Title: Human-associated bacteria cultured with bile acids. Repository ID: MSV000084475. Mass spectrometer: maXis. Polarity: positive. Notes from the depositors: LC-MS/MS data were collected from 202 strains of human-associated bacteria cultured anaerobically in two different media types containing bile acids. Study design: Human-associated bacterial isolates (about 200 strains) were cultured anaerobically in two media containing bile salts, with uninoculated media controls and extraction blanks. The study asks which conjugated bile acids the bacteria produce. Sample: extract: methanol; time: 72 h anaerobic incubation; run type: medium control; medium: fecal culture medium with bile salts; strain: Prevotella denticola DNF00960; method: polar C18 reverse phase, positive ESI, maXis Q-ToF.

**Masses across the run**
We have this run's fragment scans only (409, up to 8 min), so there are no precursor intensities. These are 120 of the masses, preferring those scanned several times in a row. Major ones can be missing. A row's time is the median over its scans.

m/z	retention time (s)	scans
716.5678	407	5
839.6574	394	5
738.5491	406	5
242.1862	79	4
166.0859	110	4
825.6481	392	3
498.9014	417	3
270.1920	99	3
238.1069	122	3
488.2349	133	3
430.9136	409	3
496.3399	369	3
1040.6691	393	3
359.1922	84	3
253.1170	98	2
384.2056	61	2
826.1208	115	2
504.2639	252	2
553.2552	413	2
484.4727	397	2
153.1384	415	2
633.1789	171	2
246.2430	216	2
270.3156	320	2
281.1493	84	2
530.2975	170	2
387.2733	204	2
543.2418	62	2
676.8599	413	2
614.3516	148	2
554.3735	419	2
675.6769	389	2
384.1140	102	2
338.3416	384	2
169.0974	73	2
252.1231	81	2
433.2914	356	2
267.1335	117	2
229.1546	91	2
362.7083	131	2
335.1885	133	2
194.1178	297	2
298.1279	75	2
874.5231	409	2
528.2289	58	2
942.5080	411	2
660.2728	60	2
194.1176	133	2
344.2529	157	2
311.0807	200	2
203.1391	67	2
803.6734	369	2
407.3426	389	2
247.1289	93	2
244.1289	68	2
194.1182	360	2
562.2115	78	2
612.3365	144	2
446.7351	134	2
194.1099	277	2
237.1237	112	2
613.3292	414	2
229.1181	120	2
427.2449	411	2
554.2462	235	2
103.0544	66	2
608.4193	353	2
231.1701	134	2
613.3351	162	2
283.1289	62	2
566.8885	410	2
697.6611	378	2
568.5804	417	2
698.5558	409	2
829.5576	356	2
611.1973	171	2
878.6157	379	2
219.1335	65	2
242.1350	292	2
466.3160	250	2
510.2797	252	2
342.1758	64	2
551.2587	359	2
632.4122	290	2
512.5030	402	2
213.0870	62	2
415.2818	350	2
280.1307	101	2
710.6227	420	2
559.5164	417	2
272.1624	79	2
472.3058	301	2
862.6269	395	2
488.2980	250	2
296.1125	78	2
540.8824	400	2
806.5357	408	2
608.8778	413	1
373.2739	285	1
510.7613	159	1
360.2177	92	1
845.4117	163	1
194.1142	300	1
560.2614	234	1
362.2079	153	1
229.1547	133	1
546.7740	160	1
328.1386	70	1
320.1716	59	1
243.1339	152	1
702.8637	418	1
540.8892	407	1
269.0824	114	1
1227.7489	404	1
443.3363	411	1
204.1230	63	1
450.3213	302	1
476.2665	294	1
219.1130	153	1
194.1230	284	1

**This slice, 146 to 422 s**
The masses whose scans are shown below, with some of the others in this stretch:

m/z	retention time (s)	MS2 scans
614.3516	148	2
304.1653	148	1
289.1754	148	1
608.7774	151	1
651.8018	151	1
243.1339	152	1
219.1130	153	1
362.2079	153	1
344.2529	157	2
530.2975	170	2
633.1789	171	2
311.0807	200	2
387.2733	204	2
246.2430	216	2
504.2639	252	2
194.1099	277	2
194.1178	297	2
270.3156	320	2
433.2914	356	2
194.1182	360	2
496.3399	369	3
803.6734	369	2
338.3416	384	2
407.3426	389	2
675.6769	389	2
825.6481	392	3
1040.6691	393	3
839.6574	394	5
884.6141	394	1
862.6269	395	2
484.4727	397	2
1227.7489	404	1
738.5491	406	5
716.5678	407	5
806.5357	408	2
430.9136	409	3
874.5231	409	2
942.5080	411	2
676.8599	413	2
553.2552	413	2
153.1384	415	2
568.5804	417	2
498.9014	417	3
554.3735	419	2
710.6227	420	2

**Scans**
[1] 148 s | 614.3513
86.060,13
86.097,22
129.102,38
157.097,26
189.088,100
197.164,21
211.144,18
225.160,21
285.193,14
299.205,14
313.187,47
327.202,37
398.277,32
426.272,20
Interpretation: C27H48N7O9+; most likely C27H47N7O9 as [M+H]+. No structure assigned.
Peak formulas, by exact mass:
  86.060 = C4H8NO+
  86.097 = C5H12N+
  129.102 = C6H13N2O+
  157.097 = C7H13N2O2+
  197.164 = C11H21N2O+
  211.144 = C11H19N2O2+
  225.160 = C12H21N2O2+
  285.193 = C13H25N4O3+
  299.205 = C9H27N6O5+

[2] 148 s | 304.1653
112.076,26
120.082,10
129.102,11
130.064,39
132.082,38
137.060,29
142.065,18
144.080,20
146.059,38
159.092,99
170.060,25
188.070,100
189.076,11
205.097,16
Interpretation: [M+H]+ of C16H21N3O3; a weak lead is Val-trp, CC(C)C(N)C(=O)NC(Cc1c[nH]c2ccccc12)C(=O)O or something close to it. Likely class: Carboxylic acids and derivatives.
Peak formulas, by exact mass:
  112.076 = C6H10NO+ (loss of C10H12N2O2)
  129.102 = C6H13N2O+ (loss of C10H9NO2)
  132.082 = C9H10N+ (loss of C7H12N2O3)
  137.060 = C8H9O2+ (loss of C8H13N3O)
  142.065 = C10H8N+ (loss of C6H14N2O3)
  144.080 = C10H10N+ (loss of C6H12N2O3)
  146.059 = C9H8NO+ (loss of C7H14N2O2)
  159.092 = C10H11N2+ (loss of C6H11NO3)
  170.060 = C11H8NO+ (loss of C5H14N2O2)
  188.070 = C11H10NO2+ (loss of C5H12N2O)
  205.097 = C11H13N2O2+ (loss of C5H9NO)

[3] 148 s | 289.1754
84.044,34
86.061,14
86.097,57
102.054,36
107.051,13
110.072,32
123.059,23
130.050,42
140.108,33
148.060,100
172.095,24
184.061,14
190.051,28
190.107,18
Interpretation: C13H25N2O5+; most likely C13H24N2O5 as [M+H]+. No structure assigned.
Chance of each structure for C13H24N2O5 [M+H]+:
  2-(8-aminooctanoylamino)pentanedioic acid, NCCCCCCCC(=O)NC(CCC(=O)O)C(=O)O (21%)
  2-(heptan-2-ylcarbamoylamino)pentanedioic acid, CCCCCC(C)NC(=O)NC(CCC(=O)O)C(=O)O (5%)
  NC(=O)CCC(NC(=O)CCCCCCCO)C(=O)O (in silico) (3%)
  not listed (71%)
Peak formulas, by exact mass:
  84.044 = C4H6NO+
  86.061 = C4H8NO+
  86.097 = C5H12N+
  102.054 = C4H8NO2+ (loss of C9H17NO3)
  130.050 = C5H8NO3+ (loss of C8H17NO2)
  148.060 = C5H10NO4+ (loss of C8H15NO)
  190.107 = C8H16NO4+ (loss of C5H9NO)

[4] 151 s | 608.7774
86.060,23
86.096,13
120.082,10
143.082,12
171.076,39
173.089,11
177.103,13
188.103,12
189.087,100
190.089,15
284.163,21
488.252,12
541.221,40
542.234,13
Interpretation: Small ions: 171.076 C7H11N2O3+, 120.082 C8H10N+, 86.096 C5H12N+, 86.060 C4H8NO+. Formula: undetermined. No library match.

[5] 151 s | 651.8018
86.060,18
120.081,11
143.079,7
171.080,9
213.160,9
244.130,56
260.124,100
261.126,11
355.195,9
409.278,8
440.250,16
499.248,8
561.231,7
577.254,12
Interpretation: Small ions: 120.081 C8H10N+, 86.060 C4H8NO+. Formula: undetermined. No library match.

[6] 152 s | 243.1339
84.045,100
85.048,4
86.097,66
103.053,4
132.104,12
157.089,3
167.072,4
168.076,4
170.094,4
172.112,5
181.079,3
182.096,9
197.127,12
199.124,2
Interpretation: C11H19N2O4+; most likely C11H18N2O4 as [M+H]+. No structure assigned. Likely class: Carboxylic acids and derivatives. A better scan would help confirm this.
Chance of each structure for C11H18N2O4 [M+H]+:
  Pyroglutamylleucine, CC(C)CC(NC(=O)C1CCC(=O)N1)C(=O)O (8%)
  PyroglutamylIsoleucine, CCC(C)C(NC(=O)C1CCC(=O)N1)C(=O)O (3%)
  not listed (89%)
Peak formulas, by exact mass:
  84.045 = C4H6NO+ (loss of C7H13NO3)
  86.097 = C5H12N+ (loss of C6H7NO4)
  103.053 = C8H7+

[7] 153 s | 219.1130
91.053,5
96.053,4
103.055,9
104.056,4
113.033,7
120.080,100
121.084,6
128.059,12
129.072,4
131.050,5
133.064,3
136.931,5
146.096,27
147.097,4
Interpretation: C12H15N2O2+; most likely C12H14N2O2 as [M+H]+. No structure assigned. A better scan would help confirm this.
Chance of each structure for C12H14N2O2 [M+H]+:
  Cyclo(L-Phe-Ala), CC1NC(=O)C(Cc2ccccc2)NC1=O (47%)
  not listed (53%)
Peak formulas, by exact mass:
  103.055 = C8H7+ (loss of C4H8N2O2)
  120.080 = C8H10N+ (loss of C4H5NO2)
  131.050 = C9H7O+ (loss of C3H8N2O)
  146.096 = C10H12N+ (loss of C2H3NO2)

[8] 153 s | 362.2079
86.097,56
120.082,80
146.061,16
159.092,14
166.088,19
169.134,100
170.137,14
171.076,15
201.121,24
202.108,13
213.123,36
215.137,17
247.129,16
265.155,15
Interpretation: C19H28N3O4+; most likely C19H27N3O4 as [M+H]+. No structure assigned.
Chance of each structure:
  Pro-Val-Phe, CC(C)C(NC(=O)C1CCCN1)C(=O)NC(Cc1ccccc1)C(=O)O as [M+H]+ (4%)
  CC=C(N)C(=O)NC(C(=O)NC(Cc1ccccc1)C(=O)O)C(C)CC as [M+H]+ (in silico) (4%)
  Leu-Thr-Phe, CC(C)CC(N)C(=O)NC(C(=O)NC(Cc1ccccc1)C(=O)O)C(C)O as [M+H-H2O]+ (3%)
  not listed (89%)
Peak formulas, by exact mass:
  86.097 = C5H12N+
  146.061 = C9H8NO+
  159.092 = C10H11N2+
  169.134 = C9H17N2O+ (loss of C10H11NO3)
  171.076 = C7H11N2O3+ (loss of C12H17NO)
  202.108 = C9H16NO4+ (loss of C10H12N2)
  213.123 = C10H17N2O3+ (loss of C9H11NO)
  265.155 = C14H21N2O3+ (loss of C5H7NO)

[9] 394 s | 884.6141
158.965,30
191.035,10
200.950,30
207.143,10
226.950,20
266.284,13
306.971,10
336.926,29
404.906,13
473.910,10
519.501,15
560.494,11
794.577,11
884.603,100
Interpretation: Best ion formula, uncertain: C50H88NNaO8P+. Another ion of the same compound would help confirm this.

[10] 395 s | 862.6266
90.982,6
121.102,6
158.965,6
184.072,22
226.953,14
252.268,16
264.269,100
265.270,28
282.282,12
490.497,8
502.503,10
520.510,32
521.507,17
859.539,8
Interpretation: Likely the lipid Hex2Cer 34:1;O2 (C46H87NO13, [M+H]+).
Peak formulas, by exact mass:
  121.102 = C9H13+
  252.268 = C17H34N+
  264.269 = C18H34N+
  490.497 = C33H64NO+
  520.510 = C34H66NO2+

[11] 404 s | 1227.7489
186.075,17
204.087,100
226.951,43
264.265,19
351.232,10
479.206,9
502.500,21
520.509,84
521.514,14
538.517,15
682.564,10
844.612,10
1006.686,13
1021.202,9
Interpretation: The ion is C60H111N2O23+. A better scan would help confirm this. Some main peaks are unassigned, so the spectrum may be mixed.

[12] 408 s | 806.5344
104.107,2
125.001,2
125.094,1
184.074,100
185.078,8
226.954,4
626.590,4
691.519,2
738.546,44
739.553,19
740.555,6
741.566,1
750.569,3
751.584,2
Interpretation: Best ion formula, uncertain: C43H78NNaO9P+. Another ion of the same compound would help confirm this.
Peak formulas, by exact mass:
  626.590 = C42H76NO2+ (loss of CH2NaO7P)

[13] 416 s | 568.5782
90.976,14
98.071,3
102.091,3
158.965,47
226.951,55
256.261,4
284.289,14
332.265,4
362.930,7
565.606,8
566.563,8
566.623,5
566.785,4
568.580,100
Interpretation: Small ions: 98.071 C4H8N3+. Formula: undetermined. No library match.

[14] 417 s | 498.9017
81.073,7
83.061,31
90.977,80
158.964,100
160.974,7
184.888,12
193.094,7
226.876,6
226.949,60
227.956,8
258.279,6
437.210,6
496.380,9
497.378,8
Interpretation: Likely salt cluster ion.

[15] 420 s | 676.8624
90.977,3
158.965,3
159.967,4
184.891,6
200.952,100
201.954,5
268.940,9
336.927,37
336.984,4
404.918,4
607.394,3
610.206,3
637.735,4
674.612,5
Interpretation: Likely inorganic or metal-containing ion.

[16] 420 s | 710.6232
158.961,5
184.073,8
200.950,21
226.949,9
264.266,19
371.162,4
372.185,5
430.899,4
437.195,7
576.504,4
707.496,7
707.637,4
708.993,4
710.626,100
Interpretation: Formula: undetermined. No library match.

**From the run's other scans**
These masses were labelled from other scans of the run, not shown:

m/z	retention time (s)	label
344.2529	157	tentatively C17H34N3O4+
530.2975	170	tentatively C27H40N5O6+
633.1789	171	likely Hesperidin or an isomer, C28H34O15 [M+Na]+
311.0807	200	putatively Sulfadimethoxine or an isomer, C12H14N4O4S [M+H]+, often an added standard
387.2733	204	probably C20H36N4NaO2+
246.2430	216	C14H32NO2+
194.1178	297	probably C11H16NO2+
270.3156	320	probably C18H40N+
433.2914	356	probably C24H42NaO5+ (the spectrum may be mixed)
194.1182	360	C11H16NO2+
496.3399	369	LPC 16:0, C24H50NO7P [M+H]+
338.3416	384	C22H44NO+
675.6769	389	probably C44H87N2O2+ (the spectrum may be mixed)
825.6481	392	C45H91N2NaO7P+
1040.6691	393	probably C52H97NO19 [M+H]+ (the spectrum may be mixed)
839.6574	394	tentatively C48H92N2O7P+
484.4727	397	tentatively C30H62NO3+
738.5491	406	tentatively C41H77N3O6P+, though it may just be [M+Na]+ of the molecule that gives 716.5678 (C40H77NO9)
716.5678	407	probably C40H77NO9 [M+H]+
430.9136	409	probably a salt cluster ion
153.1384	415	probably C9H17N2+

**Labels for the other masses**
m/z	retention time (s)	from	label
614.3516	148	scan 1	probably C27H47N7O9 [M+H]+
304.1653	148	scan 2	tentatively Val-trp or an isomer, C16H21N3O3 [M+H]+
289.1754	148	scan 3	probably C13H24N2O5 [M+H]+
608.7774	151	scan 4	unlabelled
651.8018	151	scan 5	unlabelled
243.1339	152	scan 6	probably C11H18N2O4 [M+H]+
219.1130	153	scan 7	probably C12H14N2O2 [M+H]+
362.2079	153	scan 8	probably C19H27N3O4 [M+H]+
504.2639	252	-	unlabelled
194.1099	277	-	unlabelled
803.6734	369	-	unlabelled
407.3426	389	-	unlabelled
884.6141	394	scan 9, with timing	tentatively C50H88NNaO8P+, though it may just be [M+Na]+ of the molecule that gives 862.6269 (likely Hex2Cer 34:1;O2)
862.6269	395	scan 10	likely Hex2Cer 34:1;O2, C46H87NO13 [M+H]+
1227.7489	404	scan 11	probably C60H111N2O23+ (the spectrum may be mixed)
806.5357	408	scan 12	tentatively C43H78NNaO9P+
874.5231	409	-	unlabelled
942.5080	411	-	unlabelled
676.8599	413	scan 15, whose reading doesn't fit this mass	unlabelled
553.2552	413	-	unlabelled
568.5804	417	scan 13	unlabelled
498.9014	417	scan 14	probably a salt cluster ion
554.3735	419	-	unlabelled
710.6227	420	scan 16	unlabelled